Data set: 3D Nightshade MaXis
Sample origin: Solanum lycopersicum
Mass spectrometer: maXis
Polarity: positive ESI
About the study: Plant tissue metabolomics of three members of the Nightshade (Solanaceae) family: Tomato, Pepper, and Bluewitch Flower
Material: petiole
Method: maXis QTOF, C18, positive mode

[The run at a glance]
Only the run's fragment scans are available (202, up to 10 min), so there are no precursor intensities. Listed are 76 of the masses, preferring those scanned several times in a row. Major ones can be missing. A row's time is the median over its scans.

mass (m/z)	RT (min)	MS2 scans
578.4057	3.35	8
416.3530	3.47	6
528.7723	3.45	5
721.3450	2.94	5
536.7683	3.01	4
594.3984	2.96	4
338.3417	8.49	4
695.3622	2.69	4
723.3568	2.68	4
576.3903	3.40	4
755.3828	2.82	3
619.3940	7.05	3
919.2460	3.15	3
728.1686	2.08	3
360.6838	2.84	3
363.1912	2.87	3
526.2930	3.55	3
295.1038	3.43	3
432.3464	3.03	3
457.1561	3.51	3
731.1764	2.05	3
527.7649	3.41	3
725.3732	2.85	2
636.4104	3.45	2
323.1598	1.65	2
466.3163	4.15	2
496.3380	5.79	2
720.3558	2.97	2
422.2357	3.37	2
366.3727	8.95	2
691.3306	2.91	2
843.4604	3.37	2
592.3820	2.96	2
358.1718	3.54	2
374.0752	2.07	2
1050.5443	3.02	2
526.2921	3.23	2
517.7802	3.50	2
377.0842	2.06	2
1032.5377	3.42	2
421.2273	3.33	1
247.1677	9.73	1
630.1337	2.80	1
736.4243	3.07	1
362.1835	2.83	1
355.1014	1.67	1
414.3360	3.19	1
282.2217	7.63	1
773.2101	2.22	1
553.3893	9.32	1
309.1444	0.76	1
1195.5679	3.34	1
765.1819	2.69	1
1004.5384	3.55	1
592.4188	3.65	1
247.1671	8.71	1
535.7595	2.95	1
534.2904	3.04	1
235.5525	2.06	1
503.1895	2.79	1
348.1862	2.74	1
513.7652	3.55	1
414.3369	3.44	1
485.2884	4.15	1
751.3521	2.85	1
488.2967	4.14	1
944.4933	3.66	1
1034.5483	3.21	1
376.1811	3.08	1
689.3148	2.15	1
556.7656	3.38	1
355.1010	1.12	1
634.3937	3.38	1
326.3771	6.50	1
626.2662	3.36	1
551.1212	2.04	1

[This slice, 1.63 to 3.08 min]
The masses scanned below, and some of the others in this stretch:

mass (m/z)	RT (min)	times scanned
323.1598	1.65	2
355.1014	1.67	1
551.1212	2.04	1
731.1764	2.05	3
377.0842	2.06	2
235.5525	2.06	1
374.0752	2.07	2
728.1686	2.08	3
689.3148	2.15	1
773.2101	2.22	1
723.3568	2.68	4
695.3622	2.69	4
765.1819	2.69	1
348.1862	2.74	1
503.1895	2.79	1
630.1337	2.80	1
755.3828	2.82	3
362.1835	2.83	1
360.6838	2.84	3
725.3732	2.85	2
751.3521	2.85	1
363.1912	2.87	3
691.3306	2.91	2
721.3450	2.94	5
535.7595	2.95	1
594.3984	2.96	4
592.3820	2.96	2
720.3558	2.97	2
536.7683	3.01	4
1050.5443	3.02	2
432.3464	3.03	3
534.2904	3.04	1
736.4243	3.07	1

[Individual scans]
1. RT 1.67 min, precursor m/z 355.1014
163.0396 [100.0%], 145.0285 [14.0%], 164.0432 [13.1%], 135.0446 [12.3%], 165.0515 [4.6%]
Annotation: Likely Chlorogenic Acid, O=C(C=Cc1ccc(O)c(O)c1)OC1CC(O)(C(=O)O)CC(O)C1O (C16H18O9, [M+H]+).
Assigned peaks: 135.0446: C8H7O2+ (piece *C=Cc1ccc(O)c(O)c1); 145.0285: C9H5O2+; 163.0396: C9H7O3+ caffeoyl acylium
Chance of each structure for C16H18O9 [M+H]+: Chlorogenic Acid, O=C(C=Cc1ccc(O)c(O)c1)OC1CC(O)(C(=O)O)CC(O)C1O 87%; Cryptochlorogenic acid, O=C(C=Cc1ccc(O)c(O)c1)OC1C(O)CC(O)(C(=O)O)CC1O 4%; other 9%

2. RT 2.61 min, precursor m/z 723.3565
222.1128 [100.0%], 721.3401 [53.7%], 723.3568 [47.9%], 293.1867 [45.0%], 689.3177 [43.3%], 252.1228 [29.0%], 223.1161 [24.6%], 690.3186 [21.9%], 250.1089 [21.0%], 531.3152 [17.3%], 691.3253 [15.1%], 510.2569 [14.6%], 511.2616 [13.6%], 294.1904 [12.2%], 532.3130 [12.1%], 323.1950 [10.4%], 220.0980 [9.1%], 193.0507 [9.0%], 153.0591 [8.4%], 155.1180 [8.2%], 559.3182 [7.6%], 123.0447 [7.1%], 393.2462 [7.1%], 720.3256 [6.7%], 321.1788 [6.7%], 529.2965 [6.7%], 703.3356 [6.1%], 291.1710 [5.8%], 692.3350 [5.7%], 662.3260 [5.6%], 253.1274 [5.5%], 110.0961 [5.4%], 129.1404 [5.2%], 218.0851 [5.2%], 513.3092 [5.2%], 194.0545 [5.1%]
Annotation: Best ion formula, uncertain: C38H51N4O10+.
Assigned peaks: 110.0961: C7H12N+; 123.0447: C7H7O2+; 129.1404: C7H17N2+; 155.1180: C8H15N2O+; 220.0980: C12H14NO3+; 222.1128: C12H16NO3+; 250.1089: C13H16NO4+; 291.1710: C16H23N2O3+; 293.1867: C16H25N2O3+; 321.1788: C12H25N4O6+; 323.1950: C12H27N4O6+; 393.2462: C26H33O3+; 689.3177: C37H45N4O9+; 723.3568: C38H51N4O10+ (precursor)

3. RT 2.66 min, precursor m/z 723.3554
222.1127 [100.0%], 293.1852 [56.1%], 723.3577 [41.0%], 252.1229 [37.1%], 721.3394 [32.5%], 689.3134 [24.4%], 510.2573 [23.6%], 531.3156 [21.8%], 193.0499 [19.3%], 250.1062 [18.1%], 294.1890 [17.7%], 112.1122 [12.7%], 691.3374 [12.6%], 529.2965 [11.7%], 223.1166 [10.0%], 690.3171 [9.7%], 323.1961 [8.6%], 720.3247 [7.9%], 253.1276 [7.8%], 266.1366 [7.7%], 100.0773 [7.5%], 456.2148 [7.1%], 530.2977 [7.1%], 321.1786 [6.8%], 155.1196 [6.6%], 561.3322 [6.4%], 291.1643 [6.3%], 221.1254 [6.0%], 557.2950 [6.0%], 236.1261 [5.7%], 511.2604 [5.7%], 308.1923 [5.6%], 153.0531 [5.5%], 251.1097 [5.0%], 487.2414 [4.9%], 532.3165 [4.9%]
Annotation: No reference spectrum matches. No formula scored well. Mass differences fit CH4O to 691.3374. Small ions: 155.1196 C8H15N2O+, 112.1122 C7H14N+, 100.0773 C5H10NO+.

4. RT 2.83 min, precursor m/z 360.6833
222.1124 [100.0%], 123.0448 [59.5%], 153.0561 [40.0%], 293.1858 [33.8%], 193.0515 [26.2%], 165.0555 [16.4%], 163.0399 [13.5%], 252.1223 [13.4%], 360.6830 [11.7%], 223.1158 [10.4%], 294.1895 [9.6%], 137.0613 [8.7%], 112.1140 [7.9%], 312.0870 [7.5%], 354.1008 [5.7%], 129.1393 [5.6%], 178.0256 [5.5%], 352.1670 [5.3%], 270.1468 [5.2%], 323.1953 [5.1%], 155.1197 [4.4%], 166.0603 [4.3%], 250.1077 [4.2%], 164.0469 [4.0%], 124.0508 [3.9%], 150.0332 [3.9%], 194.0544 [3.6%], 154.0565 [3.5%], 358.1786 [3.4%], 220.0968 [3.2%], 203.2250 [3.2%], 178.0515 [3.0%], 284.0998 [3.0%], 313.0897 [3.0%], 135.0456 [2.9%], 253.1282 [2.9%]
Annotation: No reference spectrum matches. No formula scored well. Small ions: 129.1393 C7H17N2+, 112.1140 C7H14N+.

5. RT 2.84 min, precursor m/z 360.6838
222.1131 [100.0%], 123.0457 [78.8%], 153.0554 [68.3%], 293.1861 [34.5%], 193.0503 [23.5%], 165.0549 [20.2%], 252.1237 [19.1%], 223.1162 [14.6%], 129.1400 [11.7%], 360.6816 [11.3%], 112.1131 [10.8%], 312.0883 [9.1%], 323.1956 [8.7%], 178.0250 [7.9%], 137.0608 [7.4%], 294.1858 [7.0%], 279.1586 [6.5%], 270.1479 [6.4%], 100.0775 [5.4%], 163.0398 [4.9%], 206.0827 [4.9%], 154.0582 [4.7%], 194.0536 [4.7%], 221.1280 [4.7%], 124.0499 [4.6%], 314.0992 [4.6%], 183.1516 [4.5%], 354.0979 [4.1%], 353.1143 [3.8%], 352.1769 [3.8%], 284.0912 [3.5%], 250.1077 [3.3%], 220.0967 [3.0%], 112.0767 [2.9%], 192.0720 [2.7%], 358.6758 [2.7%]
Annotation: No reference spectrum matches. No formula scored well. Small ions: 129.1400 C7H17N2+, 123.0457 C7H7O2+, 112.1131 C7H14N+, 100.0775 C5H10NO+.

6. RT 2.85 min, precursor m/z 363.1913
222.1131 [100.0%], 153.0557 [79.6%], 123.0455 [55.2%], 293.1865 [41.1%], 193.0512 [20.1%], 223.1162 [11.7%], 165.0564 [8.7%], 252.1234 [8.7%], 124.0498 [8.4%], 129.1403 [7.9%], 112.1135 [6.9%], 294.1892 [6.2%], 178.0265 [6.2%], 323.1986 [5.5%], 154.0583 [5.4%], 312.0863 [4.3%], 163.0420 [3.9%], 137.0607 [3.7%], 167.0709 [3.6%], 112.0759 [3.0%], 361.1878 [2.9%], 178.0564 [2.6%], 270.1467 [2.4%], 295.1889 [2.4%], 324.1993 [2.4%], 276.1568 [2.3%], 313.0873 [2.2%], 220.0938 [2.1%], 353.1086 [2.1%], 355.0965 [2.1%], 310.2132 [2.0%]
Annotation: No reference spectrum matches. Formula candidates: C19H27N2O5+ 0.27. Small ions: 129.1403 C7H17N2+, 123.0455 C7H7O2+, 112.1135 C7H14N+.

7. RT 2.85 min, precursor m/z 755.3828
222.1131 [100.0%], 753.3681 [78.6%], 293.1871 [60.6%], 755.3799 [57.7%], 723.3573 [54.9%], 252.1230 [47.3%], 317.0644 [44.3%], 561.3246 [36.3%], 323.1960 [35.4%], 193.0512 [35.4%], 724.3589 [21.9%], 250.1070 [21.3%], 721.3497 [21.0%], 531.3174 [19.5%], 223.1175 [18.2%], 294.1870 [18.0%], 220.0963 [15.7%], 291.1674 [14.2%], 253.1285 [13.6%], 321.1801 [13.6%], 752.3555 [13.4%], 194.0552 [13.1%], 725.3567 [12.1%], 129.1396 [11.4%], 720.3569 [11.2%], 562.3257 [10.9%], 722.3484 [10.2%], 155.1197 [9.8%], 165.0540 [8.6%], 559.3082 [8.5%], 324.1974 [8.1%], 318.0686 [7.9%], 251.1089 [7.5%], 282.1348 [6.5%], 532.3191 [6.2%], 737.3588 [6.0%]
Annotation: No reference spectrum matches. No formula scored well. Mass differences fit CH4O to 723.3573. Small ions: 155.1197 C8H15N2O+, 129.1396 C7H17N2+.

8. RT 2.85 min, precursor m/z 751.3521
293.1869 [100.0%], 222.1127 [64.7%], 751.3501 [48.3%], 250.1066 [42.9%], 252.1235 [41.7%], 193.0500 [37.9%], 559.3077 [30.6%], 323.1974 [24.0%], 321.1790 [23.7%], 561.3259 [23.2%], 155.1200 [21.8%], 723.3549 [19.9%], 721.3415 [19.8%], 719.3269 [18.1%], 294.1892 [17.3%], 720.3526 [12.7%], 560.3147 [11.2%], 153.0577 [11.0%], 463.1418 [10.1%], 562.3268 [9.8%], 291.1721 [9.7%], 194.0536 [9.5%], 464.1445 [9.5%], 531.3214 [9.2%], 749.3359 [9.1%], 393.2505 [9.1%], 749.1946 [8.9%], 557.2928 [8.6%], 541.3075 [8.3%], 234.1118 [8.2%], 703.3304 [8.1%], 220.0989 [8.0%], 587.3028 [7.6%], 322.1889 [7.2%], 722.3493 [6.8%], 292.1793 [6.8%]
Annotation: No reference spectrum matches. No formula scored well. Mass differences fit CH4O to 719.3269. Small ions: 155.1200 C8H15N2O+.

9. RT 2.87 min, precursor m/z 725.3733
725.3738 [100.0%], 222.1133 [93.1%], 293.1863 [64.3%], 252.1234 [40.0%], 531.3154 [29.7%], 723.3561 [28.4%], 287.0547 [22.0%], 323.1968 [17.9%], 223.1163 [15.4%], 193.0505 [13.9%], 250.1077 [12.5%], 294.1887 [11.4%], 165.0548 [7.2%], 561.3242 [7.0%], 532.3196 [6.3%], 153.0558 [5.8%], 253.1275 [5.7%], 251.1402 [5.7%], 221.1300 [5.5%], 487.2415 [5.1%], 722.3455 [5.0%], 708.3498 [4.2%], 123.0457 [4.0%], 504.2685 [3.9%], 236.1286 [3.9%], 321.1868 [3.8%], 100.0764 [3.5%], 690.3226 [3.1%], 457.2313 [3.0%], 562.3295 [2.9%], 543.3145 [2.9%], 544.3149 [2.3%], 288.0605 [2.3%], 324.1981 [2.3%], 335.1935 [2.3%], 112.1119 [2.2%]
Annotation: Best ion formula, uncertain: C38H53N4O10+.
Assigned peaks: 123.0457: C7H7O2+; 153.0558: C8H9O3+; 165.0548: C9H9O3+; 221.1300: C12H17N2O2+; 222.1133: C12H16NO3+; 236.1286: C13H18NO3+; 250.1077: C13H16NO4+; 251.1402: C13H19N2O3+; 252.1234: C13H18NO4+; 293.1863: C16H25N2O3+; 321.1868: C22H25O2+; 487.2415: C21H35N4O9+; 708.3498: C38H50N3O10+ (NH3 lost); 725.3738: C38H53N4O10+ (precursor)

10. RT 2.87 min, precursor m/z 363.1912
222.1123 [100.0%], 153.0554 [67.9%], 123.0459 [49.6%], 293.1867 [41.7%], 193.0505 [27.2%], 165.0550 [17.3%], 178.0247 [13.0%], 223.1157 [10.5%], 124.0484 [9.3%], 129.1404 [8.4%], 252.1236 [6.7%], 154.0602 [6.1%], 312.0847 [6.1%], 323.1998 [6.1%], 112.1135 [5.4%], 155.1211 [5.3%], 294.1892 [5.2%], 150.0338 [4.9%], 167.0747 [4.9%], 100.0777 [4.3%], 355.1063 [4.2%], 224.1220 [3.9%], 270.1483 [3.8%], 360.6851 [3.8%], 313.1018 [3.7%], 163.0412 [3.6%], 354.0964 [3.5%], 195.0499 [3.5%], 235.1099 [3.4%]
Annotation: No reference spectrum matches. Formula candidates: C19H27N2O5+ 0.23. Small ions: 129.1404 C7H17N2+, 123.0459 C7H7O2+, 112.1135 C7H14N+.

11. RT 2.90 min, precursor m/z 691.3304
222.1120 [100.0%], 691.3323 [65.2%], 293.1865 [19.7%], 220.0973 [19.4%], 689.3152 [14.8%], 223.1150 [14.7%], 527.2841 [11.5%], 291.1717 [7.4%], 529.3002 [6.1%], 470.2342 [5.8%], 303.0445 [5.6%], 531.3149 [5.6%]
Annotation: Ion C37H47N4O9+, likely [M+H]+ of C37H46N4O9; structure open. This scan alone may not settle the call.
Assigned peaks: 220.0973: C12H14NO3+; 291.1717: C16H23N2O3+; 293.1865: C16H25N2O3+; 691.3323: C37H47N4O9+ (precursor)
Chance of each structure for C37H46N4O9 [M+H]+: O=C(C=Cc1ccc(O)c(O)c1)NCCCN(CCCCNCCCNC(=O)CCc1ccc(O)c(O)c1)C(=O)C=Cc1ccc(O)c(O)c1 (in silico) 15%; other 85%

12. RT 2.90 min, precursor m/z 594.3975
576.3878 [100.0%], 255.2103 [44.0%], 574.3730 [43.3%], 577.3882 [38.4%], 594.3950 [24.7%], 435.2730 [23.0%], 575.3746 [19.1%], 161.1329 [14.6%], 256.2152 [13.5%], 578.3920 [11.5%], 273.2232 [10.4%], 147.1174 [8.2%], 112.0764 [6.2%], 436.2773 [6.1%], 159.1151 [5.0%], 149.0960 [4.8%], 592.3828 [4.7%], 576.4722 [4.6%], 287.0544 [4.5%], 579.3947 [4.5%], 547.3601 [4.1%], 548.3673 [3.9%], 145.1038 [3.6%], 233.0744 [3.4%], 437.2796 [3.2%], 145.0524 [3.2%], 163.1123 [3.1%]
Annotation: The ion is C33H56NO8+.

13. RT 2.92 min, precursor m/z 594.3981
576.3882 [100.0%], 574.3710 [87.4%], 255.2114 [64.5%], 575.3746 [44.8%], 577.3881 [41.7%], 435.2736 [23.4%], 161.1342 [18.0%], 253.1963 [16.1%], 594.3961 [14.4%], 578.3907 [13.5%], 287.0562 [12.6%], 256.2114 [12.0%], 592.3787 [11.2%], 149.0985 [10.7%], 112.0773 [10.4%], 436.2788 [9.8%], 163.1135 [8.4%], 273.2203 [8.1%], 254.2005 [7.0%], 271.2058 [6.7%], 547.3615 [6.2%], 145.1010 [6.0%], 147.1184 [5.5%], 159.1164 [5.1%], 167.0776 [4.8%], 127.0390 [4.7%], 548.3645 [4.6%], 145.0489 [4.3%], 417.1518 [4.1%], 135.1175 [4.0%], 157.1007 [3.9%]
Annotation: Best ion formula, uncertain: C33H56NO8+. Likely class: Steroids and steroid derivatives.
Assigned peaks: 112.0773: C6H10NO+; 127.0390: C6H7O3+; 135.1175: C10H15+; 145.1010: C11H13+; 147.1184: C11H15+; 159.1164: C12H15+; 161.1342: C12H17+; 163.1135: C11H15O+; 253.1963: C19H25+; 255.2114: C19H27+; 271.2058: C19H27O+; 287.0562: C15H11O6+; 435.2736: C25H39O6+; 547.3615: C32H51O7+ (CH5NO lost); 548.3645: C31H50NO7+ (C2H6O lost); 576.3882: C33H54NO7+ (H2O lost)

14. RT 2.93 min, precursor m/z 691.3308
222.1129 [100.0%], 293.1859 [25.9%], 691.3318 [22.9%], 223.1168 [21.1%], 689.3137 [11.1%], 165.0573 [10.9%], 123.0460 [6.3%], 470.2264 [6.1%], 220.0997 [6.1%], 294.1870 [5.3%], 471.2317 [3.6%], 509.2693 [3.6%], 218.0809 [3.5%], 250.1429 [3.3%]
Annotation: Best ion formula, uncertain: C37H47N4O9+.
Assigned peaks: 123.0460: C7H7O2+; 220.0997: C12H14NO3+; 222.1129: C12H16NO3+; 691.3318: C37H47N4O9+ (precursor)
Chance of each structure for C37H46N4O9 [M+H]+: O=C(C=Cc1ccc(O)c(O)c1)NCCCN(CCCCNCCCNC(=O)CCc1ccc(O)c(O)c1)C(=O)C=Cc1ccc(O)c(O)c1 (in silico) 15%; other 85%

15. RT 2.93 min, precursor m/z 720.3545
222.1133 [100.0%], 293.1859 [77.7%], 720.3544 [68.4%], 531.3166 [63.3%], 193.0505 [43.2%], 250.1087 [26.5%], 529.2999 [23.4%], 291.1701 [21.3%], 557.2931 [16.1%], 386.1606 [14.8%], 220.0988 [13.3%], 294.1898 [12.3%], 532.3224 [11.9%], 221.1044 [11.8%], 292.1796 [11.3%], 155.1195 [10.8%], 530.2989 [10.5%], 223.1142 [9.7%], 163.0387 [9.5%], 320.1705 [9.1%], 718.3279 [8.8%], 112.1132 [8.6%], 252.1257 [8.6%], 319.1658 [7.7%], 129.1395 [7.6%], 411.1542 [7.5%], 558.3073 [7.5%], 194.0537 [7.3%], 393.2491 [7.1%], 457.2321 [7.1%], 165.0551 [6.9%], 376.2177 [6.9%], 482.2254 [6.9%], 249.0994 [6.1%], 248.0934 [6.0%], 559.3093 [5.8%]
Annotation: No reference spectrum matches. No formula scored well. Small ions: 155.1195 C8H15N2O+, 129.1395 C7H17N2+, 112.1132 C7H14N+.

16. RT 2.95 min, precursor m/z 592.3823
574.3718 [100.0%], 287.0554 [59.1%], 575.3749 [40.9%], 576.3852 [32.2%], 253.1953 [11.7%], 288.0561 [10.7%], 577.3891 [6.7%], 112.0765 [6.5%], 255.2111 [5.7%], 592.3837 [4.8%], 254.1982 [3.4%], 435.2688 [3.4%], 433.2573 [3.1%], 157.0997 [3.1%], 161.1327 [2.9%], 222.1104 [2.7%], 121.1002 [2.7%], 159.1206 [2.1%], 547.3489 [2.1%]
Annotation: Best ion formula, uncertain: C33H54NO8+. This scan alone may not settle the call.

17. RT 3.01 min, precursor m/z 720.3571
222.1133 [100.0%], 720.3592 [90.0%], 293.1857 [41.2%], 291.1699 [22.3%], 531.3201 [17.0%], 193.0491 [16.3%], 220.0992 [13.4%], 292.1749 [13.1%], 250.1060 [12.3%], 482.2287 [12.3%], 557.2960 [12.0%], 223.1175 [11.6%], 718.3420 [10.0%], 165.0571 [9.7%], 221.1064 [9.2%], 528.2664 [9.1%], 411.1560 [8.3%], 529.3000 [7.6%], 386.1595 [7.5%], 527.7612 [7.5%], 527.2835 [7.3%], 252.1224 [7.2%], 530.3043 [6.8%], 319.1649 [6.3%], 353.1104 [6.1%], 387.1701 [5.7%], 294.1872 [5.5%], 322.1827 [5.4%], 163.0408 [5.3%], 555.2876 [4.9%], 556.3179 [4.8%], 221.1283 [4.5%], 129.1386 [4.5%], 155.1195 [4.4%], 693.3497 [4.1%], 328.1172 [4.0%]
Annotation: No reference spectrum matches. Formula candidates: C37H54NO13+ 0.25.

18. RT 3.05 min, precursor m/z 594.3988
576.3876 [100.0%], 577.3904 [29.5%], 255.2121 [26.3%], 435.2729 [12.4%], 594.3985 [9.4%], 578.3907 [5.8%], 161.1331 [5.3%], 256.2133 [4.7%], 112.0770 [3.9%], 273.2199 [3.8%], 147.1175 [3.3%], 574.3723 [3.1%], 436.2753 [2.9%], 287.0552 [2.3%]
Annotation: The ion is C33H56NO8+.

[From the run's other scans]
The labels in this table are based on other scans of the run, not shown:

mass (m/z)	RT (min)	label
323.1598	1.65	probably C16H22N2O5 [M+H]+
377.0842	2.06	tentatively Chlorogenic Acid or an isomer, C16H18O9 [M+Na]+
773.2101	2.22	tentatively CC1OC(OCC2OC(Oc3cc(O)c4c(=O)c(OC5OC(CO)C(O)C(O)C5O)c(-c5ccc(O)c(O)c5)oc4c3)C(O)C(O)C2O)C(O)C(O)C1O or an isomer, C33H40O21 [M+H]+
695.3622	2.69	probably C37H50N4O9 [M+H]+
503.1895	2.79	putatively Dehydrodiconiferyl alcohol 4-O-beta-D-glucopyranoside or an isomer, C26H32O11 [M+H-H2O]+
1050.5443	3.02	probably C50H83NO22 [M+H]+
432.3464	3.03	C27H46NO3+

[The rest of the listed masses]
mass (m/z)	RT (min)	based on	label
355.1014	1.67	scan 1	likely Chlorogenic Acid, C16H18O9 [M+H]+
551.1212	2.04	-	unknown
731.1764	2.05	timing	probably [2M+Na]+ of the molecule that gives 377.0842 (tentatively Chlorogenic Acid or an isomer)
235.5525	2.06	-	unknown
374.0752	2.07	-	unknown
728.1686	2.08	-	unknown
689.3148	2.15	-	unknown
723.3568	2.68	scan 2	tentatively C38H51N4O10+
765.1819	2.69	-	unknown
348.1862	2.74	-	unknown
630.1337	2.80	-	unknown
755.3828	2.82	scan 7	unknown
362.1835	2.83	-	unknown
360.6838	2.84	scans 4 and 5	unknown
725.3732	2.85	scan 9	tentatively C38H53N4O10+
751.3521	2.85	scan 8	unknown
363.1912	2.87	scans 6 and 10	unknown
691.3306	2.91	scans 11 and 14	probably C37H46N4O9 [M+H]+
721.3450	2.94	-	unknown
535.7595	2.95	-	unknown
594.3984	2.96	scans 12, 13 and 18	probably C33H56NO8+
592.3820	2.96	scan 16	tentatively C33H54NO8+
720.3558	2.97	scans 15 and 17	unknown
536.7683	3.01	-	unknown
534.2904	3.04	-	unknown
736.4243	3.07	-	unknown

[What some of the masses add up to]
- At 2.06 min, 2 masses probably come from one molecule, tentatively Chlorogenic Acid or an isomer (C16H18O9): 377.0842 [M+Na]+ and 731.1764 [2M+Na]+.